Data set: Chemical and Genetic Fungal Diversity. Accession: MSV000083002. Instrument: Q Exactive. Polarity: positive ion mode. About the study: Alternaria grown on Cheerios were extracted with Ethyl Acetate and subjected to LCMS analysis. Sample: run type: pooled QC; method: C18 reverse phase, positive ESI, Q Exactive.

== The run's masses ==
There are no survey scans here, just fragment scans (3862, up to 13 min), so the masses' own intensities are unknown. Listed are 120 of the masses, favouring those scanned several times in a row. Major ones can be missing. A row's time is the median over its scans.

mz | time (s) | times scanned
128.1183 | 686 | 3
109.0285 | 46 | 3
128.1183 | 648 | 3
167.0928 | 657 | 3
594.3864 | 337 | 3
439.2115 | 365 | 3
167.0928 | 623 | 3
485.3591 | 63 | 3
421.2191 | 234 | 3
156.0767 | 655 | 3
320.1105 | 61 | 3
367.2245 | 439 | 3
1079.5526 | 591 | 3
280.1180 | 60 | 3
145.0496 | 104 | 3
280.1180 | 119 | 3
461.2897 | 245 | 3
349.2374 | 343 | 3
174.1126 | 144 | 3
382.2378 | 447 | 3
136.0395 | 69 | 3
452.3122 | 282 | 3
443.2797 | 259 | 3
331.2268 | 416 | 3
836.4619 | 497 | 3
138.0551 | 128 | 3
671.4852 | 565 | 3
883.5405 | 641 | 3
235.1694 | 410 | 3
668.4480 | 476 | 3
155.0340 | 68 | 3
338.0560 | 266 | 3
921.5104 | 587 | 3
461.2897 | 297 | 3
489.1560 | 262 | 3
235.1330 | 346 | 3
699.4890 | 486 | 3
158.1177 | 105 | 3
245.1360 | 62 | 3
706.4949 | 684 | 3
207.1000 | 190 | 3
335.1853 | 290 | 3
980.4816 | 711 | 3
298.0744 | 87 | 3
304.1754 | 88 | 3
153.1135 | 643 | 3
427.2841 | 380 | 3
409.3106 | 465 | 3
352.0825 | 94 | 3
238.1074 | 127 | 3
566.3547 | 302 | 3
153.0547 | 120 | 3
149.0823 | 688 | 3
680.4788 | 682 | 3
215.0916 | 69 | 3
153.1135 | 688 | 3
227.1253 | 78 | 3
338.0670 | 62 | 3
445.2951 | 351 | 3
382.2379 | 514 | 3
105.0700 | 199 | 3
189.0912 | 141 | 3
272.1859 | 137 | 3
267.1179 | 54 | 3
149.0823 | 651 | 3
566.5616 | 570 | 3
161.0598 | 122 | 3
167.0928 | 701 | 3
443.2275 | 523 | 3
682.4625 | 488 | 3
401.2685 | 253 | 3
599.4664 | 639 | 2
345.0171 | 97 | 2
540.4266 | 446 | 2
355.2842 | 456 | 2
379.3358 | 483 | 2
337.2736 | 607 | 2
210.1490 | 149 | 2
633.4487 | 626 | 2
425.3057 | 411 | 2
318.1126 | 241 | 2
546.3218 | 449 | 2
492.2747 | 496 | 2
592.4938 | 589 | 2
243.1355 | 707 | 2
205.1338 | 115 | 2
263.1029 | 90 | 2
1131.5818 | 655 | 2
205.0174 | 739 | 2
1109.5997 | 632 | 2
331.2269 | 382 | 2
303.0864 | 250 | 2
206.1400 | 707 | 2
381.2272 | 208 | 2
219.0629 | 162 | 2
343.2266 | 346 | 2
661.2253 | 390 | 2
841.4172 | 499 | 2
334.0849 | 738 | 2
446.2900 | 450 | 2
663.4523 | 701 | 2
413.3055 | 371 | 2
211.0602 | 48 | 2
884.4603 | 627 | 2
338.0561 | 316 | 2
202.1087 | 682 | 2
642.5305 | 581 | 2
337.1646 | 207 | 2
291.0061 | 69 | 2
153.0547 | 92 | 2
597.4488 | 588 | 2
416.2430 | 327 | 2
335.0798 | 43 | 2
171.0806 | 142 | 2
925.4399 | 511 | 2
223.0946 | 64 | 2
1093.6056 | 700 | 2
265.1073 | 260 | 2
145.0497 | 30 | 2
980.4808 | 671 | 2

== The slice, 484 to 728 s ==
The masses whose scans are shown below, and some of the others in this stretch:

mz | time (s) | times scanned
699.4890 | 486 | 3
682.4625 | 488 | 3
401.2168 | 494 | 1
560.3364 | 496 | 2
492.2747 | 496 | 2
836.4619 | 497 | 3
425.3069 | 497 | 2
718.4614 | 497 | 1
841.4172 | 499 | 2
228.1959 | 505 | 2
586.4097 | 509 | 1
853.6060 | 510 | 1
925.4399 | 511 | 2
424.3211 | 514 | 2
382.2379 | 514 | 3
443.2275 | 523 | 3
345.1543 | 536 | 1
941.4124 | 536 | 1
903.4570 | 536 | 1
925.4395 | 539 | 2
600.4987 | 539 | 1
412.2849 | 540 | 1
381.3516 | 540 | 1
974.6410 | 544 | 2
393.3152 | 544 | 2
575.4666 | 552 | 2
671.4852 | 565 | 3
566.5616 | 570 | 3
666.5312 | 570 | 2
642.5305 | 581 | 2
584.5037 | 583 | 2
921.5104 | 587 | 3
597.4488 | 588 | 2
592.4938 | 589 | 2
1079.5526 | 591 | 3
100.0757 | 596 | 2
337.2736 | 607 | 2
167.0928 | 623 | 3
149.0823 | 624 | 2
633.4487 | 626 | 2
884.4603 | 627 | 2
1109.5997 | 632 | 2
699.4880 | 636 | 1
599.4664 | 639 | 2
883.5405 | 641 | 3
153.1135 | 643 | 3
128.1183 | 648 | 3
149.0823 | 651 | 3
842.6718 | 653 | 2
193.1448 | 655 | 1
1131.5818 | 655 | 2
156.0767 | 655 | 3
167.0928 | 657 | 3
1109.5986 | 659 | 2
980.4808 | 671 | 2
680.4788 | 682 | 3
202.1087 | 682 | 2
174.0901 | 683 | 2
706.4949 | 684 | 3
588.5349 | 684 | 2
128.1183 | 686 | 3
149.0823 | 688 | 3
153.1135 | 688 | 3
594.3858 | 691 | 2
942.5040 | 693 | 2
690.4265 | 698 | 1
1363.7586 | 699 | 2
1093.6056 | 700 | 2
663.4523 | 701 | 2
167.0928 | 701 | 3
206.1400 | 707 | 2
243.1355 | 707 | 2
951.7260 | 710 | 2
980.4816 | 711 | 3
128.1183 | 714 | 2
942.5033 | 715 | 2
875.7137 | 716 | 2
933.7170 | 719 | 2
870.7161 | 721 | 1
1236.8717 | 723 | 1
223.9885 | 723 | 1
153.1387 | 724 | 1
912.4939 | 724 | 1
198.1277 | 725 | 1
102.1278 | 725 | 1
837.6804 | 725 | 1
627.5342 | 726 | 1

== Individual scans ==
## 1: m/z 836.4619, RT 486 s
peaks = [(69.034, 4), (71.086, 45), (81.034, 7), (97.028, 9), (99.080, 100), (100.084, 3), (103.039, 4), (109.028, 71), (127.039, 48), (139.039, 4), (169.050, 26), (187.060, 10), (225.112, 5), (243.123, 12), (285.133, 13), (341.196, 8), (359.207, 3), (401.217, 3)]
Small ions: 169.050 C8H9O4+, 127.039 C6H7O3+, 109.028 C6H5O2+, 99.080 C6H11O+, 97.028 C5H5O2+, 81.034 C5H5O+, 71.086 C5H11+.

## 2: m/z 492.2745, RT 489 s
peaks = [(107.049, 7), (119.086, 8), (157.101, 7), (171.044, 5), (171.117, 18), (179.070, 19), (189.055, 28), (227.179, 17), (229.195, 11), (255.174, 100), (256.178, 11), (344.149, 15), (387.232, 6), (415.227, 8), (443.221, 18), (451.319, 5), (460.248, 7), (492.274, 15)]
Best ion formula, uncertain: C30H38NO5+. (p = 0.59).
Peak assignments:
m/z 107.049 C7H7O+
m/z 119.086 C9H11+
m/z 157.101 C12H13+
m/z 171.044 C11H7O2+
m/z 171.117 C13H15+
m/z 179.070 C10H11O3+
m/z 189.055 C11H9O3+
m/z 227.179 C17H23+
m/z 229.195 C17H25+
m/z 255.174 C18H23O+
m/z 344.149 C19H22NO5+
m/z 387.232 C27H31O2+
m/z 415.227 C28H31O3+ (loss of C2H7NO2)
m/z 443.221 C29H31O4+
m/z 460.248 C29H34NO4+ (loss of CH4O)
m/z 492.274 precursor
Structure candidates for C30H37NO5 [M+H]+, most likely first:
0.14 Xenoacremone C, C=CC1C=CC2C3CC(C)CC(C)C3C3Oc4ccc(cc4)CC4(O)NC(=O)C(=C(O)C1C23)C4OC
0.07 Xenoacremone F, C=CC1C=CC2C3CC(C)CC(C)C3C3Oc4ccc(cc4)CC4(OC)CC(O)(C(=O)N4)C(=O)C1C23
0.79 something else

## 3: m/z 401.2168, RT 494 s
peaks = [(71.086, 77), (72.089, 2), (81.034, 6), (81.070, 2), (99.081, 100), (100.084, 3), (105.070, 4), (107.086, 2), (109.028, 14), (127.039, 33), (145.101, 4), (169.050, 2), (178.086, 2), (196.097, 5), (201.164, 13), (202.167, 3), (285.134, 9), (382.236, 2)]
C20H33O8+; most likely C20H32O8 as [M+H]+. No structure assigned. (p = 0.74).
Peak assignments:
m/z 71.086 C5H11+
m/z 81.034 C5H5O+
m/z 99.081 C6H11O+
m/z 109.028 C6H5O2+
m/z 127.039 C6H7O3+
m/z 145.101 C11H13+
m/z 201.164 C15H21+
m/z 285.134 C14H21O6+

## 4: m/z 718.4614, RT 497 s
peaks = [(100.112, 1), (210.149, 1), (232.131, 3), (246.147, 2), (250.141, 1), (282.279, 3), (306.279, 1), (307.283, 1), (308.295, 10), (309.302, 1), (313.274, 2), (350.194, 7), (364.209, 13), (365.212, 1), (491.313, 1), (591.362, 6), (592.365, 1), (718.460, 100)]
C37H65N3NaO9+; most likely C37H65N3O9 as [M+Na]+. No structure assigned. (p = 0.95).
Peak assignments:
m/z 100.112 C6H14N+
m/z 210.149 C12H20NO2+
m/z 232.131 C12H19NNaO2+
m/z 246.147 C13H21NNaO2+
m/z 250.141 C12H21NNaO3+
m/z 282.279 C18H36NO+
m/z 306.279 C20H36NO+
m/z 308.295 C20H38NO+
m/z 313.274 C19H37O3+
m/z 491.313 C27H43N2O6+
m/z 591.362 C30H52N2NaO8+
m/z 718.460 precursor

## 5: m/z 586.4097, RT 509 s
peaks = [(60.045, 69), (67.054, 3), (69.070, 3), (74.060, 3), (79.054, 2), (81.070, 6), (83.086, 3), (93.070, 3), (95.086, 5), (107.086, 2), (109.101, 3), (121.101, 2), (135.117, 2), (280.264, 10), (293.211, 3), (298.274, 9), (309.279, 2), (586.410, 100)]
The ion is C35H56NO6+. (p = 0.93).
Peak assignments:
m/z 60.045 C2H6NO+
m/z 67.054 C5H7+
m/z 69.070 C5H9+
m/z 81.070 C6H9+
m/z 83.086 C6H11+
m/z 95.086 C7H11+
m/z 109.101 C8H13+
m/z 280.264 C18H34NO+
m/z 293.211 C18H29O3+
m/z 298.274 C18H36NO2+
m/z 586.410 precursor

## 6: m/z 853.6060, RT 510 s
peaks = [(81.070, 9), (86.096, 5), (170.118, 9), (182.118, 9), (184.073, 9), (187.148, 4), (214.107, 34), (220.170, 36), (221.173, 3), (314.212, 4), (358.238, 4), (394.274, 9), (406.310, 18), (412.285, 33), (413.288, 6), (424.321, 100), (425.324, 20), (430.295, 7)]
Small ions: 170.118 C9H16NO2+, 86.096 C5H12N+, 81.070 C6H9+.

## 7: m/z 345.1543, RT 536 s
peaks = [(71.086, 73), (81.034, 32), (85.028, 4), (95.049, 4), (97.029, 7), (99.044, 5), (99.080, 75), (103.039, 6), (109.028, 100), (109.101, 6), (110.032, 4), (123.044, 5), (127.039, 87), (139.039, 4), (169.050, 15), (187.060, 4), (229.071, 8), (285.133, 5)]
Best ion formula, uncertain: C16H25O8+. (p = 0.88).
Peak assignments:
m/z 71.086 C5H11+
m/z 81.034 C5H5O+
m/z 95.049 C6H7O+
m/z 97.029 C5H5O2+
m/z 99.044 C5H7O2+
m/z 99.080 C6H11O+
m/z 103.039 C4H7O3+
m/z 109.028 C6H5O2+
m/z 109.101 C8H13+
m/z 123.044 C7H7O2+
m/z 127.039 C6H7O3+
m/z 139.039 C7H7O3+
m/z 169.050 C8H9O4+
m/z 187.060 C8H11O5+
m/z 229.071 C10H13O6+
m/z 285.133 C14H21O6+ (loss of C2H4O2)

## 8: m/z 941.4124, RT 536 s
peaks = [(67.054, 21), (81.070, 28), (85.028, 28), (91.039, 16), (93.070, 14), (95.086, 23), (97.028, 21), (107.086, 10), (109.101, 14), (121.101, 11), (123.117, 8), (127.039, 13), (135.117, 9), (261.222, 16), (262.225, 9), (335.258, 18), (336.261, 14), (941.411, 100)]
C44H70KO19+; most likely C44H70O19 as [M+K]+. No structure assigned. Another ion of the same compound would help confirm this. (p = 0.70).
Peak assignments:
m/z 67.054 C5H7+
m/z 81.070 C6H9+
m/z 85.028 C4H5O2+
m/z 91.039 C3H7O3+
m/z 93.070 C7H9+
m/z 95.086 C7H11+
m/z 97.028 C5H5O2+
m/z 107.086 C8H11+
m/z 109.101 C8H13+
m/z 121.101 C9H13+
m/z 123.117 C9H15+
m/z 127.039 C6H7O3+
m/z 135.117 C10H15+
m/z 261.222 C18H29O+
m/z 335.258 C21H35O3+
m/z 941.411 precursor

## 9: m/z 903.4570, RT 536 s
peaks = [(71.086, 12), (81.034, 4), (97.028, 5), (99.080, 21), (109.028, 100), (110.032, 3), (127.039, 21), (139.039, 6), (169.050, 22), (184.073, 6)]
Appears at about the same time as scan 8, and the two masses fit one molecule, C44H70O19, as [M+K]+ there and [M+H]+ here. Without that clue: Small ions: 169.050 C8H9O4+, 139.039 C7H7O3+, 127.039 C6H7O3+, 109.028 C6H5O2+, 99.080 C6H11O+, 71.086 C5H11+.

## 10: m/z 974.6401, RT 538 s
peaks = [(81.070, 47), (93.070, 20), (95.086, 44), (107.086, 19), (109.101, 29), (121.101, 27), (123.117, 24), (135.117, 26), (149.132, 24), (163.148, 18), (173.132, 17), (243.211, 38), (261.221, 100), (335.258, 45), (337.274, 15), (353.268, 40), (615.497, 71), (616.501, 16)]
Small ions: 173.132 C13H17+, 163.148 C12H19+, 149.132 C11H17+, 135.117 C10H15+, 123.117 C9H15+, 121.101 C9H13+, 109.101 C8H13+, 107.086 C8H11+, 95.086 C7H11+, 93.070 C7H9+, 81.070 C6H9+.

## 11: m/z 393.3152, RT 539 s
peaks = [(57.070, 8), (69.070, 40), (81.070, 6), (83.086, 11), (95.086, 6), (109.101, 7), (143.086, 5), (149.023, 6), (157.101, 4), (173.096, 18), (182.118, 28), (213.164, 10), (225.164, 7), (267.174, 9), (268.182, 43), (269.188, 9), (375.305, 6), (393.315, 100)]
Tentatively Ergosta-4,6,8(14),22-tetraen-3-one, CC(C)C(C)C=CC(C)C1CCC2=C3C=CC4=CC(=O)CCC4(C)C3CCC21C (C28H40O, [M+H]+). (p = 0.64).
Peak assignments:
m/z 57.070 C4H9+
m/z 69.070 C5H9+
m/z 81.070 C6H9+
m/z 83.086 C6H11+
m/z 95.086 C7H11+
m/z 109.101 C8H13+
m/z 143.086 C11H11+
m/z 157.101 C12H13+
m/z 173.096 C12H13O+
m/z 213.164 C16H21+
m/z 225.164 C17H21+
m/z 267.174 C19H23O+
m/z 268.182 C19H24O+•
m/z 375.305 C28H39+ (loss of H2O)
m/z 393.315 precursor
Structure candidates for C28H40O [M+H]+, most likely first:
0.64 Ergosta-4,6,8(14),22-tetraen-3-one, CC(C)C(C)C=CC(C)C1CCC2=C3C=CC4=CC(=O)CCC4(C)C3CCC21C
0.36 something else

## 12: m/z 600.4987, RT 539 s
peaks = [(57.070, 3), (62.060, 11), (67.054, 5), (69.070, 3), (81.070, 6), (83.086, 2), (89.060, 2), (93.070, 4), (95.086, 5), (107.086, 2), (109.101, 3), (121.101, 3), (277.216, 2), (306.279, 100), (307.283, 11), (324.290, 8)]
The ion is C38H66NO4+. A better scan would help confirm this. (p = 0.95).
Peak assignments:
m/z 62.060 C2H8NO+
m/z 67.054 C5H7+
m/z 81.070 C6H9+
m/z 95.086 C7H11+
m/z 306.279 C20H36NO+
m/z 324.290 C20H38NO2+

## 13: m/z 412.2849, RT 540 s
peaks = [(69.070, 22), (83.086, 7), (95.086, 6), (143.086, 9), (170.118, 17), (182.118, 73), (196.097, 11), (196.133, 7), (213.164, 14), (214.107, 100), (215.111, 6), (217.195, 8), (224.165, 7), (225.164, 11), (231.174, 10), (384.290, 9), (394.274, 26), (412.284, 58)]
The ion is C26H38NO3+. (p = 0.99).
Peak assignments:
m/z 69.070 C5H9+
m/z 83.086 C6H11+
m/z 95.086 C7H11+
m/z 143.086 C11H11+
m/z 170.118 C9H16NO2+
m/z 182.118 C10H16NO2+
m/z 196.097 C10H14NO3+
m/z 196.133 C11H18NO2+
m/z 213.164 C16H21+
m/z 217.195 C16H25+
m/z 224.165 C13H22NO2+
m/z 225.164 C17H21+
m/z 231.174 C16H23O+
m/z 384.290 C25H38NO2+ (loss of CO)
m/z 394.274 C26H36NO2+ (loss of H2O)
m/z 412.284 precursor

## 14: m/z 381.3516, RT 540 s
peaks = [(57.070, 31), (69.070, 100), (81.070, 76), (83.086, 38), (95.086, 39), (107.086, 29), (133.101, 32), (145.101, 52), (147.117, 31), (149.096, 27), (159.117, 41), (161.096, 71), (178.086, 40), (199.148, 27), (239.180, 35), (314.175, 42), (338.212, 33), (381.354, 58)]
C28H45+; most likely C28H48O2 as [M+H-2H2O]+. No structure assigned. (p = 0.76). Likely class: Steroids and steroid derivatives.
Peak assignments:
m/z 57.070 C4H9+
m/z 69.070 C5H9+
m/z 81.070 C6H9+
m/z 83.086 C6H11+
m/z 95.086 C7H11+
m/z 107.086 C8H11+
m/z 133.101 C10H13+
m/z 145.101 C11H13+
m/z 147.117 C11H15+
m/z 159.117 C12H15+
m/z 199.148 C15H19+
m/z 239.180 C18H23+
m/z 381.354 precursor

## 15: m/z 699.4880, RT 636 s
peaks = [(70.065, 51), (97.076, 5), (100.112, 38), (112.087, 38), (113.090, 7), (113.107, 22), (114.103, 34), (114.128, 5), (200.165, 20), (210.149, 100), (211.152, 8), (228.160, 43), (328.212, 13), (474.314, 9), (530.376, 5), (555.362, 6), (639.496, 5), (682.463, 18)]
Tentatively Enniatin A, CCC(C)C1C(=O)OC(C(C)C)C(=O)N(C)C(C(C)CC)C(=O)OC(C(C)C)C(=O)N(C)C(C(C)CC)C(=O)OC(C(C)C)C(=O)N1C or a related isomer (C36H63N3O9, [M+NH4]+). (p = 0.51).
Peak assignments:
m/z 70.065 C4H8N+
m/z 97.076 C5H9N2+
m/z 100.112 C6H14N+
m/z 112.087 C5H10N3+
m/z 113.107 C6H13N2+
m/z 114.103 C5H12N3+
m/z 114.128 C7H16N+
m/z 200.165 C11H22NO2+
m/z 210.149 C12H20NO2+
m/z 228.160 C12H22NO3+
m/z 328.212 C17H30NO5+
m/z 682.463 C36H64N3O9+ (loss of NH3)

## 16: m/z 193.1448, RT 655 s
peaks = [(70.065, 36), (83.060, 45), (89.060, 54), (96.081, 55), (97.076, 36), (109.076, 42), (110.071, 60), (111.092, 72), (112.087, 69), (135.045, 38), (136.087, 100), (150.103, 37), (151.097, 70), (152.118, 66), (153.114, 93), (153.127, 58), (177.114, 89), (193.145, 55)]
Best ion formula, uncertain: C10H17N4+. The call may need more than this one scan. (p = 0.67).
Peak assignments:
m/z 70.065 C4H8N+
m/z 83.060 C4H7N2+
m/z 96.081 C6H10N+ (loss of C4H7N3)
m/z 97.076 C5H9N2+ (loss of C5H8N2)
m/z 109.076 C6H9N2+ (loss of C4H8N2)
m/z 110.071 C5H8N3+ (loss of C5H9N)
m/z 111.092 C6H11N2+ (loss of C4H6N2)
m/z 112.087 C5H10N3+ (loss of C5H7N)
m/z 136.087 C7H10N3+ (loss of C3H7N)
m/z 150.103 C8H12N3+ (loss of C2H5N)
m/z 151.097 C7H11N4+ (loss of C3H6)
m/z 152.118 C8H14N3+ (loss of C2H3N)
m/z 153.114 C7H13N4+ (loss of C3H4)
m/z 193.145 precursor

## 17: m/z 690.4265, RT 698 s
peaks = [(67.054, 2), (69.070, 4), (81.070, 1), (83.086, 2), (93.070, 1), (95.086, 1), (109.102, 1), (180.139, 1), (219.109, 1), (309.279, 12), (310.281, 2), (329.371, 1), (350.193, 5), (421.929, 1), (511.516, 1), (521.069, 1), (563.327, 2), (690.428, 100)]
Ranked ion formulas (unconfirmed): C31H64NO15+ 0.23. Small ions: 109.102 C8H13+, 95.086 C7H11+, 93.070 C7H9+, 83.086 C6H11+, 81.070 C6H9+, 69.070 C5H9+, 67.054 C5H7+.

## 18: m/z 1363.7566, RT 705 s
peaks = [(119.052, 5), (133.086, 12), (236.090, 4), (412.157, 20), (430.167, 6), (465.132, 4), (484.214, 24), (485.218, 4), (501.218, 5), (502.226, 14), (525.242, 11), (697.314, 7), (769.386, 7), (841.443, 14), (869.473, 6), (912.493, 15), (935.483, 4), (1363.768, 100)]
Small ions: 133.086 C6H13O3+. Commonly read as 133.086 (polyethylene glycol unit), though other structures fit.

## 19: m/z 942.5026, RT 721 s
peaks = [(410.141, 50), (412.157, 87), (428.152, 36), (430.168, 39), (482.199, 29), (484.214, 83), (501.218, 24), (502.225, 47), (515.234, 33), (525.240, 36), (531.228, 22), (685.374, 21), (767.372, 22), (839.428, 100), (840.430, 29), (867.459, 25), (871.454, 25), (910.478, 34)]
Mass differences fit CH4O to 910.478.

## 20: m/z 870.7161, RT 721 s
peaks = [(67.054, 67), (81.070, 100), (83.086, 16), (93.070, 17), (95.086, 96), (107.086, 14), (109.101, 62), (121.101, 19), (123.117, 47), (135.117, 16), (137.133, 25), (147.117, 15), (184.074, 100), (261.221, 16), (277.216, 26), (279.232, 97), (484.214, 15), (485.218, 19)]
Small ions: 147.117 C11H15+, 137.133 C10H17+, 135.117 C10H15+, 123.117 C9H15+, 121.101 C9H13+, 109.101 C8H13+, 107.086 C8H11+, 95.086 C7H11+, 93.070 C7H9+, 83.086 C6H11+, 81.070 C6H9+, 67.054 C5H7+.

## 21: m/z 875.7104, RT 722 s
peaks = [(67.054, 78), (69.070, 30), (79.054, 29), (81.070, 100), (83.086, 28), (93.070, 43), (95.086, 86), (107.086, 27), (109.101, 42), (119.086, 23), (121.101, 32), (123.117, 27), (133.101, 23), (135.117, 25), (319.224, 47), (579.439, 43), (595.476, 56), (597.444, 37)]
Small ions: 135.117 C10H15+, 133.101 C10H13+, 123.117 C9H15+, 121.101 C9H13+, 119.086 C9H11+, 109.101 C8H13+, 107.086 C8H11+, 95.086 C7H11+, 93.070 C7H9+, 83.086 C6H11+, 81.070 C6H9+, 79.054 C6H7+, 69.070 C5H9+, 67.054 C5H7+.

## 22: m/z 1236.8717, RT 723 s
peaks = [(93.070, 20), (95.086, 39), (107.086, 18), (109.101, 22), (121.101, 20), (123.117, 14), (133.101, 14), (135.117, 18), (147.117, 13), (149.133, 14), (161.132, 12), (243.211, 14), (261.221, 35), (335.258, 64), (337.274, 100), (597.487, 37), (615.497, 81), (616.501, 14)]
Small ions: 161.132 C12H17+, 149.133 C11H17+, 147.117 C11H15+, 135.117 C10H15+, 133.101 C10H13+, 123.117 C9H15+, 121.101 C9H13+, 109.101 C8H13+, 107.086 C8H11+, 95.086 C7H11+, 93.070 C7H9+.

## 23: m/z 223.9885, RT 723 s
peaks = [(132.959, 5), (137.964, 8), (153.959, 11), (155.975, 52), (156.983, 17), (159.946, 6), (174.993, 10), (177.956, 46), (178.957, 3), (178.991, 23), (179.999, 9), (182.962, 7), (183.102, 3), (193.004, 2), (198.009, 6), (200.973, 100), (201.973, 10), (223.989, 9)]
Reads as inorganic or metal-containing ion. (p = 0.80)

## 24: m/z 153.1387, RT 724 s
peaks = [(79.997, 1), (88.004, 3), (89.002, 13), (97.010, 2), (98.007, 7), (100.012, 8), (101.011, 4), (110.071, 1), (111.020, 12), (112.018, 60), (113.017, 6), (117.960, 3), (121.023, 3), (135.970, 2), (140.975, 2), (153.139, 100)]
The ion is C9H17N2+. Another ion of the same compound would help confirm this.

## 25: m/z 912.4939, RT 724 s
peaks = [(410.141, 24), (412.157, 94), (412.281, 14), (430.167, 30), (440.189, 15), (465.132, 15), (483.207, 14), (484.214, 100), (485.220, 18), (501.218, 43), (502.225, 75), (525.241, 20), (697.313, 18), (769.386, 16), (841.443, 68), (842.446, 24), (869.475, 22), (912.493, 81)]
Unassigned.

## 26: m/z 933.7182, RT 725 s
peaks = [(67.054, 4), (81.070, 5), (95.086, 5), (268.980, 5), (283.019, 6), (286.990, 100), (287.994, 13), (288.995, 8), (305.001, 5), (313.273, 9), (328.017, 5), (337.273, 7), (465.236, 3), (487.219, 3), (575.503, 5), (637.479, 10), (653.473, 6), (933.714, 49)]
Best ion formula, uncertain: C57H98NaO8+. A better scan would help confirm this. Some main peaks are unassigned, so the spectrum may be mixed.

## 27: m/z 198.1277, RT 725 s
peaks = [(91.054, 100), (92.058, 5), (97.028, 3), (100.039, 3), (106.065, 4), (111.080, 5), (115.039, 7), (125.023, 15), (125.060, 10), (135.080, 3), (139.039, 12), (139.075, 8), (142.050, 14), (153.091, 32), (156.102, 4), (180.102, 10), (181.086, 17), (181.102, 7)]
The ion is C14H16N+.

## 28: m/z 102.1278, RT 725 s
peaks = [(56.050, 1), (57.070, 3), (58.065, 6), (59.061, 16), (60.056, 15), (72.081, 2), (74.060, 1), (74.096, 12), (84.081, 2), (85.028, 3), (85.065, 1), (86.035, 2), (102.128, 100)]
The ion is C6H16N+.

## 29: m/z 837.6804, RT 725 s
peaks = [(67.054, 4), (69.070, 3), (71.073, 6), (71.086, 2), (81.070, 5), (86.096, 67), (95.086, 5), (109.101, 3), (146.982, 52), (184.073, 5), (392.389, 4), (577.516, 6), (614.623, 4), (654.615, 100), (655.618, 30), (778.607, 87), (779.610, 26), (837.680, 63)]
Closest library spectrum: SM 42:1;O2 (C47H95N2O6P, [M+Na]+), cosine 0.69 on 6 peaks; too weak to name it. Mass differences fit C3H9N to 778.607. Small ions: 95.086 C7H11+, 86.096 C5H12N+.

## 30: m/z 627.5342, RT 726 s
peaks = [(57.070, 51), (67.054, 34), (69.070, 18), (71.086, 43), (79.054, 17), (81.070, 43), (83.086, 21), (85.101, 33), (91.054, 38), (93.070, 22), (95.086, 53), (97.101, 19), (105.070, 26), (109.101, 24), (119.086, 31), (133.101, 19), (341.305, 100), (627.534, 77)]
Best ion formula, uncertain: C41H71O4+. (p = 0.51).
Peak assignments:
m/z 57.070 C4H9+
m/z 67.054 C5H7+
m/z 69.070 C5H9+
m/z 71.086 C5H11+
m/z 79.054 C6H7+
m/z 81.070 C6H9+
m/z 83.086 C6H11+
m/z 85.101 C6H13+
m/z 91.054 C7H7+
m/z 93.070 C7H9+
m/z 95.086 C7H11+
m/z 97.101 C7H13+
m/z 105.070 C8H9+
m/z 109.101 C8H13+
m/z 119.086 C9H11+
m/z 133.101 C10H13+
m/z 341.305 C21H41O3+
m/z 627.534 precursor

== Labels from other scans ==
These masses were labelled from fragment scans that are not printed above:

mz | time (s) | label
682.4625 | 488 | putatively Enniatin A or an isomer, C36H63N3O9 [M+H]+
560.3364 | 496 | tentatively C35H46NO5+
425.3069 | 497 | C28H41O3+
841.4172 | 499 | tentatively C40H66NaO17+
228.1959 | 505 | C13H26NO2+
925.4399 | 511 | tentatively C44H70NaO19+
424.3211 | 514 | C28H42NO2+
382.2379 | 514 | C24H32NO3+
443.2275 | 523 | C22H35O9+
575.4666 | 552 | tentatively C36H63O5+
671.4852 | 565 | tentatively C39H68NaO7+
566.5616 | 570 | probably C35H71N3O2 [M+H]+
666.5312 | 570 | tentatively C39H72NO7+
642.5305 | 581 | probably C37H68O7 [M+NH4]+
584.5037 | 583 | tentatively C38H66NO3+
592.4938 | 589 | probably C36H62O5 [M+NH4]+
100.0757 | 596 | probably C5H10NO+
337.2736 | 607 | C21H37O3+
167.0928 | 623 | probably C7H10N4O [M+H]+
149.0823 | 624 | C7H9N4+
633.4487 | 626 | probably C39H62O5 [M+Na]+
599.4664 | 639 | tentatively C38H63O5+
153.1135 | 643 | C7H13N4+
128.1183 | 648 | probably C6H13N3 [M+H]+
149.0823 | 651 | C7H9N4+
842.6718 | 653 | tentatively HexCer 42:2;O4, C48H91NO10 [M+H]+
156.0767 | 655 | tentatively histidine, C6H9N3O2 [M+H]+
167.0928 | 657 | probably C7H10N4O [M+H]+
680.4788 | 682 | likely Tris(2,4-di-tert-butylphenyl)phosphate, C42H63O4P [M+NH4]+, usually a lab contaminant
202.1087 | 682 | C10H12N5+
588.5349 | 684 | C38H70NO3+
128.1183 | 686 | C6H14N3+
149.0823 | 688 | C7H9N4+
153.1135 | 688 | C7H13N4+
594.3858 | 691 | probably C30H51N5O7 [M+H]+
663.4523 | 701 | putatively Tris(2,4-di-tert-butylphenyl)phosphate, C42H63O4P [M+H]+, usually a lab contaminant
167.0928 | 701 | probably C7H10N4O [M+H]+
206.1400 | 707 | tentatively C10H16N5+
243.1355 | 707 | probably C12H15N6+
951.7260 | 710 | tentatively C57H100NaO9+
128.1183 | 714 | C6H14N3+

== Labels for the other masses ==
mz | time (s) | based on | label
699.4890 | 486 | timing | probably [M+NH4]+ of the molecule that gives 682.4625 (putatively Enniatin A or an isomer)
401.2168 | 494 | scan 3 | probably C20H32O8 [M+H]+
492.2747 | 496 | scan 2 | tentatively C30H38NO5+
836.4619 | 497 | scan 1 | unknown
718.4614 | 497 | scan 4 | probably C37H65N3O9 [M+Na]+
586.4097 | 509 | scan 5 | C35H56NO6+
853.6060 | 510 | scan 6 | unknown
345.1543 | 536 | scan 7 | tentatively C16H25O8+
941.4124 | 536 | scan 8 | probably C44H70O19 [M+K]+
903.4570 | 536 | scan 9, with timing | probably [M+H]+ of the molecule that gives 941.4124 (C44H70O19)
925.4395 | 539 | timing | probably [M+Na]+ of the molecule that gives 941.4124 (C44H70O19)
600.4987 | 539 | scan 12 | probably C38H66NO4+
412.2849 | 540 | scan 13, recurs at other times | C26H38NO3+ (perhaps background, or a peak's tail)
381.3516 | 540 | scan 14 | probably C28H48O2 [M+H-2H2O]+
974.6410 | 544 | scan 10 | unknown
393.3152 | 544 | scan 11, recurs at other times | tentatively Ergosta-4,6,8(14),22-tetraen-3-one, C28H40O [M+H]+ (perhaps background, or a peak's tail)
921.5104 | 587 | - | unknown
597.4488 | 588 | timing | probably [M+Na]+ of the molecule that gives 592.4938 (C36H62O5)
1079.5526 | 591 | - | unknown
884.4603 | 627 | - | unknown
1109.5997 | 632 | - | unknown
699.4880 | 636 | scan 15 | tentatively Enniatin A or an isomer, C36H63N3O9 [M+NH4]+
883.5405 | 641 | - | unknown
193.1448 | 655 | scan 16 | tentatively C10H17N4+
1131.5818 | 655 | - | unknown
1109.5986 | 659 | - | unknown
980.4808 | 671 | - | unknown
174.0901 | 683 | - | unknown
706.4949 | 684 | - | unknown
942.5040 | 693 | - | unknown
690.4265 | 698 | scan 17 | unknown
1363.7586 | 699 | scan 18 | unknown
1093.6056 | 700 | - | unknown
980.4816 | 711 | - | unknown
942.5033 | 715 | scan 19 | unknown
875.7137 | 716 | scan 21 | unknown
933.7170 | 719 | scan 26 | tentatively C57H98NaO8+ (the spectrum may be mixed)
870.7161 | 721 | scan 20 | unknown
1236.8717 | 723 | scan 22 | unknown
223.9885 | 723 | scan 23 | probably an inorganic or metal-containing ion
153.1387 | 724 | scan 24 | probably C9H17N2+
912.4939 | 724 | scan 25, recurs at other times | unknown (perhaps background, or a peak's tail)
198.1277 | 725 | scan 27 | probably C14H16N+
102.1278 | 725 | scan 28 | probably C6H16N+
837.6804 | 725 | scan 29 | unknown
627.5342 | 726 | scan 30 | tentatively C41H71O4+

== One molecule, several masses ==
- At 488 s, 2 masses probably come from one molecule, putatively Enniatin A or an isomer (C36H63N3O9): 682.4625 [M+H]+ and 699.4890 [M+NH4]+.
- At 536 s, 3 masses probably come from one molecule, C44H70O19: 941.4124 [M+K]+, 903.4570 [M+H]+ and 925.4395 [M+Na]+.
- At 589 s, 2 masses probably come from one molecule, C36H62O5: 592.4938 [M+NH4]+ and 597.4488 [M+Na]+.